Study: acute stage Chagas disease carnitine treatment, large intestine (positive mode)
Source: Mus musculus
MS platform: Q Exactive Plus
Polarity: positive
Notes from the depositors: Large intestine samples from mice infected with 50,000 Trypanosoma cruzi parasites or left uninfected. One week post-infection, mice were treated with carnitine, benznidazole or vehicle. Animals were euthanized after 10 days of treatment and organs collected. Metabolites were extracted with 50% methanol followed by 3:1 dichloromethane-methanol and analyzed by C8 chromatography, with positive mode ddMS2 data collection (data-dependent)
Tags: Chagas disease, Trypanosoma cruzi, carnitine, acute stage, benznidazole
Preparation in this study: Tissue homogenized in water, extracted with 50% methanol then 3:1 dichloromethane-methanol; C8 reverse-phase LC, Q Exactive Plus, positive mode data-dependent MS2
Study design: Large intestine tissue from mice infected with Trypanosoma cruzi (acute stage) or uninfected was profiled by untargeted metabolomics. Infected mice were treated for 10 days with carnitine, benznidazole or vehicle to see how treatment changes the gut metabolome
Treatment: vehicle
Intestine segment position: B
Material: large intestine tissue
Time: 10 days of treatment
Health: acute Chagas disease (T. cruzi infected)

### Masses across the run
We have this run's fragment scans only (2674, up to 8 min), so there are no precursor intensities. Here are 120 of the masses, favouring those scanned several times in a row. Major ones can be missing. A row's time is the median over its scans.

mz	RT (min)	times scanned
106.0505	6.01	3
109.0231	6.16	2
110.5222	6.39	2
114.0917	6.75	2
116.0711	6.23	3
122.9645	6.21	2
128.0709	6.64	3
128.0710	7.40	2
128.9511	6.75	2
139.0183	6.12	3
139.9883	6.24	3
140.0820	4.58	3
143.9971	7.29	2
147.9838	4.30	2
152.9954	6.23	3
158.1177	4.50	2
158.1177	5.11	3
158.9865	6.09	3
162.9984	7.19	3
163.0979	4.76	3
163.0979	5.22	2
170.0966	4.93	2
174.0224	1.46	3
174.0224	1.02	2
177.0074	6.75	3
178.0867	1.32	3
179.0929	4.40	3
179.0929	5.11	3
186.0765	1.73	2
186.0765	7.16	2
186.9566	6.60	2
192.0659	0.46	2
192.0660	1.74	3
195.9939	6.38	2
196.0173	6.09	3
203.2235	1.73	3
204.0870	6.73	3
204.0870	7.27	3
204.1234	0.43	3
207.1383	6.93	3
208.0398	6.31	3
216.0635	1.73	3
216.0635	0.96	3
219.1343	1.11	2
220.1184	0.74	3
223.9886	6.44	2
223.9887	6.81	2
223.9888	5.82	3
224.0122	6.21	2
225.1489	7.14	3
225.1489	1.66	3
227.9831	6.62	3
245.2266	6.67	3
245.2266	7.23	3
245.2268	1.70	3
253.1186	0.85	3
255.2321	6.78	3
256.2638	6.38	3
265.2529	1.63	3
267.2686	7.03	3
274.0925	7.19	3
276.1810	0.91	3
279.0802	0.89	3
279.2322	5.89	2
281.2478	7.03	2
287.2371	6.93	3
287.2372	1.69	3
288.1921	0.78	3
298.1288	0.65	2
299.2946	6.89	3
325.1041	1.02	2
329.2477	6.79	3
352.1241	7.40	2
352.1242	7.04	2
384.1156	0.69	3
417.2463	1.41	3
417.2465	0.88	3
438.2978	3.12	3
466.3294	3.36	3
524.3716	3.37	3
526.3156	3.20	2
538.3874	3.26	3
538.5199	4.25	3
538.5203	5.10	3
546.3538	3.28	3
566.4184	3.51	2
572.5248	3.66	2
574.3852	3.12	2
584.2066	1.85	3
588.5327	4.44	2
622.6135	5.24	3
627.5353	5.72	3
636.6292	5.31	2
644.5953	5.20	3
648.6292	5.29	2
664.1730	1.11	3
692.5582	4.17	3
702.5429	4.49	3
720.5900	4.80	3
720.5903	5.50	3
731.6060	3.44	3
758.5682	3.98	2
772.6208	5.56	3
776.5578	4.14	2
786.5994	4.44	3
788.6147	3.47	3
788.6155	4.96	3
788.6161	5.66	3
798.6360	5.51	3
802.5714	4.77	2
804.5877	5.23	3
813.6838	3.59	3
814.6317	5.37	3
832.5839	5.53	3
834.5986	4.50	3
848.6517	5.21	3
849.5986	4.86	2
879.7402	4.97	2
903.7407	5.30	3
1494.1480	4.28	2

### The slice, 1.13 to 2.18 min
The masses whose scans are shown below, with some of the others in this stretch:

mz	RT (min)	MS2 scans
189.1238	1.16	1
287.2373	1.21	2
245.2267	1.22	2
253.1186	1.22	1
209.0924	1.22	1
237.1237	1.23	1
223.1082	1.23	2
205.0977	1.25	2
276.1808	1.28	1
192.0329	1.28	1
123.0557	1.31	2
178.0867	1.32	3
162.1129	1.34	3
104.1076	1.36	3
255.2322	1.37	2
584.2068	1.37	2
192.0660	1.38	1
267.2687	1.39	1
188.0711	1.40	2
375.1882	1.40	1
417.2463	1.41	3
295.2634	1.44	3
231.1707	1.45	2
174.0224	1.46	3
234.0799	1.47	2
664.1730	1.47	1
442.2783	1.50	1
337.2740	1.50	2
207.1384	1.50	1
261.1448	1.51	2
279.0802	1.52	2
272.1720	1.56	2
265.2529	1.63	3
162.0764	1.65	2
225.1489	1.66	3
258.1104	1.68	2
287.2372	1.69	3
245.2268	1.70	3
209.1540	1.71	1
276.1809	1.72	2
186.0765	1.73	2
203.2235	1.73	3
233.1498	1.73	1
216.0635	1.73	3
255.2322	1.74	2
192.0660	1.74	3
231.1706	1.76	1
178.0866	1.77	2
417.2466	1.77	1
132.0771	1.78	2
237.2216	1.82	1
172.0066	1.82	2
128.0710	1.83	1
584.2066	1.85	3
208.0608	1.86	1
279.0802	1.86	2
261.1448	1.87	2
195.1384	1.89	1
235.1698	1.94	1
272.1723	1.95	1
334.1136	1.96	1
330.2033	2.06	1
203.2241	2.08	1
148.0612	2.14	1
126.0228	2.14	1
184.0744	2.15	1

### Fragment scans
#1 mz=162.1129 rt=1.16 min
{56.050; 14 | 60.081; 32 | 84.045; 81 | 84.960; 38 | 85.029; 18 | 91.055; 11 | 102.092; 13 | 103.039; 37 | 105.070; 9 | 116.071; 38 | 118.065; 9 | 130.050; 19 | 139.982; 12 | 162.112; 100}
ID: The ion is C7H16NO3+. (p = 0.94).
Peaks: 56.050 C3H6N+; 60.081 C3H10N+; 84.045 C4H6NO+; 85.029 C4H5O2+; 91.055 C7H7+; 102.092 C5H12NO+ loss of C2H4O2; 103.039 C4H7O3+ loss of C3H9N; 116.071 C5H10NO2+ loss of C2H6O; 162.112 C7H16NO3+ (precursor)

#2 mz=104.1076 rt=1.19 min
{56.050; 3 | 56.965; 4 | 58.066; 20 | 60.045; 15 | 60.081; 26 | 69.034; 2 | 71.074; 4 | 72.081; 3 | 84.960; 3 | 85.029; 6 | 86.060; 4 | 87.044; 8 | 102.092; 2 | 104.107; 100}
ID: The ion is C5H14NO+. (p = 0.92).
Peaks: 56.050 C3H6N+; 58.066 C3H8N+ loss of C2H6O; 60.045 C2H6NO+ loss of C3H8; 60.081 C3H10N+ loss of C2H4O; 72.081 C4H10N+ loss of CH4O; 104.107 C5H14NO+ (precursor)

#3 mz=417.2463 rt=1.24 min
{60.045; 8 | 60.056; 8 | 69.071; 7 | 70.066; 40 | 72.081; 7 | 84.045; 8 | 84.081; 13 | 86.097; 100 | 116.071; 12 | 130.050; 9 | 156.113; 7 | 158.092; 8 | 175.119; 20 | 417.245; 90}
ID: C17H33N6O6+; most likely C17H32N6O6 as [M+H]+. No structure assigned. (p = 0.99). Class: Polypeptides.
Peaks: 60.045 C2H6NO+; 69.071 C5H9+; 70.066 C4H8N+; 72.081 C4H10N+; 84.045 C4H6NO+; 84.081 C5H10N+; 86.097 C5H12N+; 116.071 C5H10NO2+; 130.050 C5H8NO3+; 156.113 C7H14N3O+; 158.092 C6H12N3O2+; 175.119 C6H15N4O2+; 417.245 C17H33N6O6+ (precursor)

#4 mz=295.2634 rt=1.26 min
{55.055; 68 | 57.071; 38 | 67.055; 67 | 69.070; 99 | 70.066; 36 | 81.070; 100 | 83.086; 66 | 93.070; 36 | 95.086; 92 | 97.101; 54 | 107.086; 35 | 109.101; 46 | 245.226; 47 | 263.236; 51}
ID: FA 18:1;O methyl ester, C19H36O3, [M+H-H2O]+ (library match).
Peaks: 55.055 C4H7+; 57.071 C4H9+; 67.055 C5H7+; 69.070 C5H9+; 81.070 C6H9+; 83.086 C6H11+; 93.070 C7H9+; 95.086 C7H11+; 97.101 C7H13+; 107.086 C8H11+; 109.101 C8H13+; 245.226 C18H29+

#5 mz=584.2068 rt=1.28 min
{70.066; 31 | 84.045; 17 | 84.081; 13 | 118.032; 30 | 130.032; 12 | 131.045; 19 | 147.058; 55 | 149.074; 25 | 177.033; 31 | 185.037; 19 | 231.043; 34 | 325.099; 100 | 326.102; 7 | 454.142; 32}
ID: C21H38N5O10S2+; most likely C21H37N5O10S2 as [M+H]+. No structure assigned. (p = 0.94).
Peaks: 70.066 C4H8N+; 84.045 C4H6NO+; 84.081 C5H10N+; 118.032 C4H8NOS+; 130.032 C5H8NOS+; 131.045 C4H7N2O3+; 147.058 C5H11N2OS+; 149.074 C5H13N2OS+
Structure candidates for C21H37N5O10S2 [M+H]+, most likely first: CC(C)(CO)C(O)C(=O)NCCC(=O)NCCSSCC(NC(=O)CCC(N)C(=O)O)C(=O)NCC(=O)O (in silico) 23%; none of these 77%

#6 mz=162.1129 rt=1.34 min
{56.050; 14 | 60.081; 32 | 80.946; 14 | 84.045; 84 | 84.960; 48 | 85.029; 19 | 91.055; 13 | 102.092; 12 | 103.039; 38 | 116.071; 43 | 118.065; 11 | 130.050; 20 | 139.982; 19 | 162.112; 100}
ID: The ion is C7H16NO3+. (p = 0.94).
Peaks: 56.050 C3H6N+; 60.081 C3H10N+; 84.045 C4H6NO+; 85.029 C4H5O2+; 91.055 C7H7+; 102.092 C5H12NO+ loss of C2H4O2; 103.039 C4H7O3+ loss of C3H9N; 116.071 C5H10NO2+ loss of C2H6O; 162.112 C7H16NO3+ (precursor)

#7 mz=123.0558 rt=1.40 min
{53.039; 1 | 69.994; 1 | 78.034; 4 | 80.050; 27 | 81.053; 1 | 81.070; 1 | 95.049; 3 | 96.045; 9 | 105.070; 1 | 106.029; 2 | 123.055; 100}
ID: Putatively Nicotinamide (C6H6N2O, [M+H]+): NC(=O)c1cccnc1. Belongs to Organoheterocyclic compounds / Pyridines and derivatives.
Peaks: 53.039 C4H5+ loss of C2H2N2O; 78.034 C5H4N+ loss of CH3NO; 80.050 C5H6N+ loss of HNCO; 96.045 C5H6NO+ loss of HCN; 106.029 C6H4NO+ loss of NH3; 123.055 C6H7N2O+ (precursor)

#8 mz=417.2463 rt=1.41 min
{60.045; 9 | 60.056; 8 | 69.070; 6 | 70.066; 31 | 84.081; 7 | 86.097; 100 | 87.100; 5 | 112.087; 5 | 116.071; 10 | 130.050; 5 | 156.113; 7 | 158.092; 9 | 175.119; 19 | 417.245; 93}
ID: C17H33N6O6+; most likely C17H32N6O6 as [M+H]+. No structure assigned. (p = 1.00).
Peaks: 60.045 C2H6NO+; 69.070 C5H9+; 70.066 C4H8N+; 84.081 C5H10N+; 86.097 C5H12N+; 112.087 C5H10N3+; 116.071 C5H10NO2+; 130.050 C5H8NO3+; 156.113 C7H14N3O+; 158.092 C6H12N3O2+; 175.119 C6H15N4O2+; 417.245 C17H33N6O6+ (precursor)

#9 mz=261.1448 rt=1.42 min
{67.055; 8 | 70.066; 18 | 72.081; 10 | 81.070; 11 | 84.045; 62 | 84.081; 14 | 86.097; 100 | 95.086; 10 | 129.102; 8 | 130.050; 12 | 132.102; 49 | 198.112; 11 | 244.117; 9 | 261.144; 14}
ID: Tentative: gamma-Glutamylleucine (C11H20N2O5, [M+H]+), CC(C)CC(N=C(O)CCC(N)C(=O)O)C(=O)O, or a close isomer. Compound class: Organic acids and derivatives / Carboxylic acids and derivatives.
Peaks: 84.045 C4H6NO+; 86.097 C5H12N+; 130.050 C5H8NO3+; 132.102 C6H14NO2+; 198.112 C10H16NO3+ loss of CH5NO2; 244.117 C11H18NO5+ loss of NH3; 261.144 C11H21N2O5+ (precursor)

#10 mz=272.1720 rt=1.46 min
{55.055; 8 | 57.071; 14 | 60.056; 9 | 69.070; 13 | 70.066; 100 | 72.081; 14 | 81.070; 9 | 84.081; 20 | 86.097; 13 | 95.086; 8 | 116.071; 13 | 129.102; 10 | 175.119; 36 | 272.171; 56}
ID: C11H22N5O3+; most likely C11H21N5O3 as [M+H]+. No structure assigned. (p = 0.99). Class: Carboxylic acids and derivatives.
Peaks: 55.055 C4H7+; 57.071 C4H9+; 69.070 C5H9+; 70.066 C4H8N+; 72.081 C4H10N+; 81.070 C6H9+; 84.081 C5H10N+; 86.097 C5H12N+; 95.086 C7H11+; 116.071 C5H10NO2+; 129.102 C6H13N2O+; 175.119 C6H15N4O2+ loss of C5H7NO; 272.171 C11H22N5O3+ (precursor)

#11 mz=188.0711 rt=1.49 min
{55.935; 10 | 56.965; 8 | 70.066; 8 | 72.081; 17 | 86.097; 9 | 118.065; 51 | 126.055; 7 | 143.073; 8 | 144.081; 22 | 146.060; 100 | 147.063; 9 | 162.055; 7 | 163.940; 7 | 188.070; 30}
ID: The ion is C11H10NO2+. (p = 1.00).
Peaks: 118.065 C8H8N+ loss of C3H2O2; 144.081 C10H10N+ loss of CO2; 146.060 C9H8NO+ loss of C2H2O; 162.055 C9H8NO2+ loss of C2H2; 188.070 C11H10NO2+ (precursor)

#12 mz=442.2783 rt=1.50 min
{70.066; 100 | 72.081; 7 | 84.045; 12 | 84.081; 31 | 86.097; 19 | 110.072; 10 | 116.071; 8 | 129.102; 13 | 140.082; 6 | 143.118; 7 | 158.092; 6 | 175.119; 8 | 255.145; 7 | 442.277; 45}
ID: C19H36N7O5+; most likely C19H35N7O5 as [M+H]+. No structure assigned. (p = 0.96). Class: Polypeptides.
Peaks: 70.066 C4H8N+; 72.081 C4H10N+; 84.045 C4H6NO+; 84.081 C5H10N+; 86.097 C5H12N+; 110.072 C5H8N3+; 116.071 C5H10NO2+; 129.102 C6H13N2O+; 140.082 C6H10N3O+; 143.118 C7H15N2O+; 158.092 C6H12N3O2+; 175.119 C6H15N4O2+; 442.277 C19H36N7O5+ (precursor)

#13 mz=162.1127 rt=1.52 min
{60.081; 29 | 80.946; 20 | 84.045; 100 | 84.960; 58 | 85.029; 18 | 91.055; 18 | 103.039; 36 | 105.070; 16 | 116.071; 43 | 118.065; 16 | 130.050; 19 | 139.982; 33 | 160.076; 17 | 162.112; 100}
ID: The ion is C7H16NO3+. (p = 0.94).
Peaks: 60.081 C3H10N+; 84.045 C4H6NO+; 85.029 C4H5O2+; 91.055 C7H7+; 103.039 C4H7O3+ loss of C3H9N; 116.071 C5H10NO2+ loss of C2H6O; 162.112 C7H16NO3+ (precursor)

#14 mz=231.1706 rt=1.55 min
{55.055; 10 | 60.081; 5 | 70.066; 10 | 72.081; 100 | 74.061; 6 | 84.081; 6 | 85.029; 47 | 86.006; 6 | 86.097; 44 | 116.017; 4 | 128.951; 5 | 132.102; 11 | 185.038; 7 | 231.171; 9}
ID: Level 3: C11H22N2O3 | [M+H]+ | ValylIsoleucine or isomer | CCC(C)C(NC(=O)C(N)C(C)C)C(=O)O. Belongs to Organic acids and derivatives > Carboxylic acids and derivatives.
Peaks: 55.055 C4H7+; 70.066 C4H8N+; 72.081 C4H10N+; 74.061 C3H8NO+; 84.081 C5H10N+; 86.097 C5H12N+; 132.102 C6H14NO2+ loss of C5H9NO; 231.171 C11H23N2O3+ (precursor)

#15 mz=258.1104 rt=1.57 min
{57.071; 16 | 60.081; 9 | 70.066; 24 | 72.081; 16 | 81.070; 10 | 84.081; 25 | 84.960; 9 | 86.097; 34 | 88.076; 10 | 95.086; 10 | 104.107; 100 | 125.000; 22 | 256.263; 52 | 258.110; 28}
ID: The ion is C8H21NO6P+. (p = 0.92).
Peaks: 57.071 C4H9+; 60.081 C3H10N+; 70.066 C4H8N+; 72.081 C4H10N+; 81.070 C6H9+; 84.081 C5H10N+; 86.097 C5H12N+; 88.076 C4H10NO+; 95.086 C7H11+; 104.107 C5H14NO+; 125.000 C2H6O4P+; 258.110 C8H21NO6P+ (precursor)

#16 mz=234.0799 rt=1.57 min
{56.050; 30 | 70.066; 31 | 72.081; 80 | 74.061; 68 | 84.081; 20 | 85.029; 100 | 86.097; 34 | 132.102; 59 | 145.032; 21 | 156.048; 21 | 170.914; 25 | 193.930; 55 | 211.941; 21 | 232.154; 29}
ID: Ion formula probably C9H16NO4S+. This spectrum alone may not be enough to confirm it. (p = 0.53).
Peaks: 56.050 C3H6N+; 70.066 C4H8N+; 72.081 C4H10N+; 74.061 C3H8NO+; 84.081 C5H10N+; 85.029 C4H5O2+; 86.097 C5H12N+; 132.102 C6H14NO2+; 145.032 C6H9O2S+ loss of C3H7NO2; 156.048 C7H10NOS+ loss of C2H6O3

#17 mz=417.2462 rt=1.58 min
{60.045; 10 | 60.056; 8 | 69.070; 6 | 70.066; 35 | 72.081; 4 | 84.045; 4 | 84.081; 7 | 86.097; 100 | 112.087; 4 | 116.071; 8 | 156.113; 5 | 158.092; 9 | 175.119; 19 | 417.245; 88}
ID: C17H33N6O6+; most likely C17H32N6O6 as [M+H]+. No structure assigned. (p = 1.00). Class: Polypeptides.
Peaks: 60.045 C2H6NO+; 69.070 C5H9+; 70.066 C4H8N+; 72.081 C4H10N+; 84.045 C4H6NO+; 84.081 C5H10N+; 86.097 C5H12N+; 112.087 C5H10N3+; 116.071 C5H10NO2+; 156.113 C7H14N3O+; 158.092 C6H12N3O2+; 175.119 C6H15N4O2+; 417.245 C17H33N6O6+ (precursor)

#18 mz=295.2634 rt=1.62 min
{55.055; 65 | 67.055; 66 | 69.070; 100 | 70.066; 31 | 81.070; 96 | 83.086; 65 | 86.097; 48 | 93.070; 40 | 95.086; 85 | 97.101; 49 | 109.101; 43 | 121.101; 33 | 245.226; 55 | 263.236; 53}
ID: [M+H-H2O]+ of FA 18:1;O methyl ester, C19H36O3; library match, given at the level the spectrum supports. Compound class: fatty acid ester.
Peaks: 55.055 C4H7+; 67.055 C5H7+; 69.070 C5H9+; 81.070 C6H9+; 83.086 C6H11+; 93.070 C7H9+; 95.086 C7H11+; 97.101 C7H13+; 109.101 C8H13+; 121.101 C9H13+; 245.226 C18H29+; 263.236 C18H31O+ loss of CH4O

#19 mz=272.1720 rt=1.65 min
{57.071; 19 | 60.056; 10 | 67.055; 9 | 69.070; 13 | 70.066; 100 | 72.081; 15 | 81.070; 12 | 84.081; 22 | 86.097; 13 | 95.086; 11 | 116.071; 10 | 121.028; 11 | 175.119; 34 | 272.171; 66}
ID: C11H22N5O3+; most likely C11H21N5O3 as [M+H]+. No structure assigned. (p = 0.98).
Peaks: 57.071 C4H9+; 67.055 C5H7+; 69.070 C5H9+; 70.066 C4H8N+; 72.081 C4H10N+; 81.070 C6H9+; 84.081 C5H10N+; 86.097 C5H12N+; 95.086 C7H11+; 116.071 C5H10NO2+; 121.028 C7H5O2+; 175.119 C6H15N4O2+ loss of C5H7NO; 272.171 C11H22N5O3+ (precursor)

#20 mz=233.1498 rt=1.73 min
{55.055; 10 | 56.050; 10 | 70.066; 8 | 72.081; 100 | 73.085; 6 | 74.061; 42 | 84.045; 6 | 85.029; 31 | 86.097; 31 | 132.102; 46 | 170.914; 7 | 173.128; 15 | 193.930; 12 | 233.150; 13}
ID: C10H21N2O4+; most likely C10H20N2O4 as [M+H]+. No structure assigned. (p = 0.94). Class: Carboxylic acids and derivatives.
Peaks: 55.055 C4H7+; 56.050 C3H6N+; 70.066 C4H8N+; 72.081 C4H10N+; 74.061 C3H8NO+; 84.045 C4H6NO+; 85.029 C4H5O2+; 86.097 C5H12N+; 132.102 C6H14NO2+; 173.128 C8H17N2O2+ loss of C2H4O2; 233.150 C10H21N2O4+ (precursor)
Structure candidates for C10H20N2O4 [M+H]+, most likely first: COC(=O)C(NC(=O)C(N)C(C)O)C(C)C (in silico) 23%; none of these 77%

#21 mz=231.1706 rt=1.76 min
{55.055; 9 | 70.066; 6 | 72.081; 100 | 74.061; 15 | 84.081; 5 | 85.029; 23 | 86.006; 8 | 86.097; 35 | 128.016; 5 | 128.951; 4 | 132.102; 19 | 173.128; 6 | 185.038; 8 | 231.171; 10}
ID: C11H23N2O3+; most likely C11H22N2O3 as [M+H]+. No structure assigned. (p = 0.94). Class: Carboxylic acids and derivatives.
Peaks: 55.055 C4H7+; 70.066 C4H8N+; 72.081 C4H10N+; 74.061 C3H8NO+; 84.081 C5H10N+; 85.029 C4H5O2+; 86.097 C5H12N+; 132.102 C6H14NO2+ loss of C5H9NO; 173.128 C8H17N2O2+ loss of C3H6O; 231.171 C11H23N2O3+ (precursor)

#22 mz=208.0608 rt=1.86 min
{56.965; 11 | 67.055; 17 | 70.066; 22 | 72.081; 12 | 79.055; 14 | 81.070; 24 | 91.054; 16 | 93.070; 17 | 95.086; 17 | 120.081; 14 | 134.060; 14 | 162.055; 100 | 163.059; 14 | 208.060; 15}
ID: Ion formula probably C10H10NO4+. (p = 0.84).
Peaks: 67.055 C5H7+; 79.055 C6H7+; 91.054 C7H7+; 93.070 C7H9+; 120.081 C8H10N+ loss of C2O4; 134.060 C8H8NO+ loss of C2H2O3; 162.055 C9H8NO2+ loss of CH2O2; 208.060 C10H10NO4+ (precursor)

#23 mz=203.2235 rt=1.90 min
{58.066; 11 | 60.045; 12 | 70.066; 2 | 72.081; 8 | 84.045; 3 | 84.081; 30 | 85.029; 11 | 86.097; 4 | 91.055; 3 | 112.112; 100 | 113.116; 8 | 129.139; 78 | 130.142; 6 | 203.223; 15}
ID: Neutral formula C10H26N4 ([M+H]+); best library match Spermine, SMILES NCCCNCCCCNCCCN. (Organic nitrogen compounds > Organonitrogen compounds).
Peaks: 58.066 C3H8N+; 70.066 C4H8N+; 72.081 C4H10N+; 84.081 C5H10N+; 129.139 C7H17N2+ (*CCCCNCCCN); 203.223 C10H27N4+ (precursor)

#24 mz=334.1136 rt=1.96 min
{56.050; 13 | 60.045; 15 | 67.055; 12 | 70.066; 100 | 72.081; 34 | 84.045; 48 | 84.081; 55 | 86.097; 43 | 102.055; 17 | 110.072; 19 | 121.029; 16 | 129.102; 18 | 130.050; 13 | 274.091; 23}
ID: The ion is C13H20NO9+. This scan alone may not settle the call. (p = 0.95).
Peaks: 56.050 C3H6N+; 60.045 C2H6NO+; 67.055 C5H7+; 70.066 C4H8N+; 72.081 C4H10N+; 84.045 C4H6NO+; 84.081 C5H10N+; 86.097 C5H12N+; 102.055 C4H8NO2+; 121.029 C7H5O2+; 130.050 C5H8NO3+; 274.091 C11H16NO7+ loss of C2H4O2
Structure candidates, most likely first: 5-N-Acetyl-9-O-acetyl-2-deoxy-2,3-didehydro-neuraminic acid, CC(=O)NC1C(O)C=C(C(=O)O)OC1C(O)C(O)COC(C)=O as [M+H]+ 4%; N-Acetyl-9-O-acetylneuraminic acid, CC(=O)NC1C(O)CC(O)(C(=O)O)OC1C(O)C(O)COC(C)=O as [M+H-H2O]+ 4%; CC(=O)NC1C(O)CC(OC(C)=O)(C(=O)O)OC1C(O)C(O)CO as [M+H-H2O]+ 3%; none of these 89%

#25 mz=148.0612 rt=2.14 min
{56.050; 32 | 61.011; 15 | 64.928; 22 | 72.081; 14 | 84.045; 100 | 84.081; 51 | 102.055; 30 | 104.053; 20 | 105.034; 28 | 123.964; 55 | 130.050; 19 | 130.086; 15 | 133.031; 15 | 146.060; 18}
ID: [M+H]+ of C5H9NO4; a weak lead is glutamic acid, NC(CCC(=O)O)C(=O)O or something close to it.

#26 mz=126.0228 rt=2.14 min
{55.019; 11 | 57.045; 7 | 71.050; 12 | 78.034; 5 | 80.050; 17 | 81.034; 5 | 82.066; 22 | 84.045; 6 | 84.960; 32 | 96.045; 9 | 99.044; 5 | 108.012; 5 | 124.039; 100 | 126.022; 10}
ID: Ion formula probably C2H8NO3S+. Some main peaks are unassigned, so the spectrum may be mixed.

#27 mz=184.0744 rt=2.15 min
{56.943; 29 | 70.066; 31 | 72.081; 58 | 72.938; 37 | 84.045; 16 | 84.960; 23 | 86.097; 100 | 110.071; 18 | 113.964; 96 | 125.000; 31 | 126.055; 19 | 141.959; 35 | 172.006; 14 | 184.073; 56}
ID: The ion is C5H15NO4P+.

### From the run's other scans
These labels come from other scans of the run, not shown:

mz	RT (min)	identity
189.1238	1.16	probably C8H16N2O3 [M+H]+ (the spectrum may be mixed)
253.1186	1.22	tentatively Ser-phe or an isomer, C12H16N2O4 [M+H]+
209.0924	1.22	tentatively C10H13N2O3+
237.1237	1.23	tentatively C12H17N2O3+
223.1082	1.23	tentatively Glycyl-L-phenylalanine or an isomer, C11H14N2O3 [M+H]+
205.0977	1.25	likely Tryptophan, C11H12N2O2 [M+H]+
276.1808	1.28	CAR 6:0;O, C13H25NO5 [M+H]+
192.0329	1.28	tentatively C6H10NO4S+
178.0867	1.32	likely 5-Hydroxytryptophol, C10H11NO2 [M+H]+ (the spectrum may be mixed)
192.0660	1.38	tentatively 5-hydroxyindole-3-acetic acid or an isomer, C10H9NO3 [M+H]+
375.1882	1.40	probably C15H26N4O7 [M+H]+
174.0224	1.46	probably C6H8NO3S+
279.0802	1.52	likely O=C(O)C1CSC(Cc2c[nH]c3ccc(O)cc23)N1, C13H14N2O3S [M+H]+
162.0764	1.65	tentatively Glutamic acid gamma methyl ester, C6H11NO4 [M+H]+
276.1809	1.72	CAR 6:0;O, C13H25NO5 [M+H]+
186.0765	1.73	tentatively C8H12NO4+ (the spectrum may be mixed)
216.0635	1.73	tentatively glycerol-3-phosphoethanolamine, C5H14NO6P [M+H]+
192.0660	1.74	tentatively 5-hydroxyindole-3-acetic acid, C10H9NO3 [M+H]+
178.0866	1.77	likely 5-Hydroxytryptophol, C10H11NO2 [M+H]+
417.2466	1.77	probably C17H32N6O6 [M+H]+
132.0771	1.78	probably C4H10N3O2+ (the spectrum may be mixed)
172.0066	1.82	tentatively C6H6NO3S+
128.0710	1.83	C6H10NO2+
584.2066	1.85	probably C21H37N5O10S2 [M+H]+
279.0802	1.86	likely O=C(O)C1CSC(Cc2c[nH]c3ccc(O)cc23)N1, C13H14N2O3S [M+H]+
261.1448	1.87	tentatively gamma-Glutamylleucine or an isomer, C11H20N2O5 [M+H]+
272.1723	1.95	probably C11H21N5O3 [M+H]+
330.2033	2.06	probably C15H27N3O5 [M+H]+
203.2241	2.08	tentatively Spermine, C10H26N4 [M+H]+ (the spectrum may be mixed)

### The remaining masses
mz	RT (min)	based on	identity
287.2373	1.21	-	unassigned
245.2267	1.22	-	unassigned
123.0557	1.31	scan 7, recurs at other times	putatively Nicotinamide, C6H6N2O [M+H]+ (perhaps background, or a peak's tail)
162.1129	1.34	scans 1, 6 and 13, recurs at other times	C7H16NO3+ (perhaps background, or a peak's tail)
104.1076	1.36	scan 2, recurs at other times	C5H14NO+ (perhaps background, or a peak's tail)
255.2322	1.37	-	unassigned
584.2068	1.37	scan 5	probably C21H37N5O10S2 [M+H]+
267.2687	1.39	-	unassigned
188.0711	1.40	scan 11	C11H10NO2+
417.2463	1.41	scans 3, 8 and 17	probably C17H32N6O6 [M+H]+
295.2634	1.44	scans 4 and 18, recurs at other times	putatively FA 18:1;O methyl ester, C19H36O3 [M+H-H2O]+ (perhaps background, or a peak's tail)
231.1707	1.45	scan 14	tentatively ValylIsoleucine or an isomer, C11H22N2O3 [M+H]+
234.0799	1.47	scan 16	tentatively C9H16NO4S+
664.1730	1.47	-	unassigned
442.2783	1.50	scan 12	probably C19H35N7O5 [M+H]+
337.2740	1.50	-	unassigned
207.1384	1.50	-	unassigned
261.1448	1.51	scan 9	tentatively gamma-Glutamylleucine or an isomer, C11H20N2O5 [M+H]+
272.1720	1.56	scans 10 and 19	probably C11H21N5O3 [M+H]+
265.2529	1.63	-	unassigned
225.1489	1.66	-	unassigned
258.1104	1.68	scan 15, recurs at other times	C8H21NO6P+ (perhaps background, or a peak's tail)
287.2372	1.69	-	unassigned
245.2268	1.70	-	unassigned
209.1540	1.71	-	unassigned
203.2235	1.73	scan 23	putatively Spermine, C10H26N4 [M+H]+
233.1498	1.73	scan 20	probably C10H20N2O4 [M+H]+
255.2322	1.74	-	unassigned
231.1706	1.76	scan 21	probably C11H22N2O3 [M+H]+
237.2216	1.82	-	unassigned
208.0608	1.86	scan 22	tentatively C10H10NO4+
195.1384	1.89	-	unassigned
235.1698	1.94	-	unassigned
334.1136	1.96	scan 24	probably C13H20NO9+
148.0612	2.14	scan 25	tentatively glutamic acid or an isomer, C5H9NO4 [M+H]+
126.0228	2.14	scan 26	tentatively C2H8NO3S+ (the spectrum may be mixed)
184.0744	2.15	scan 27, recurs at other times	probably C5H15NO4P+ (perhaps background, or a peak's tail)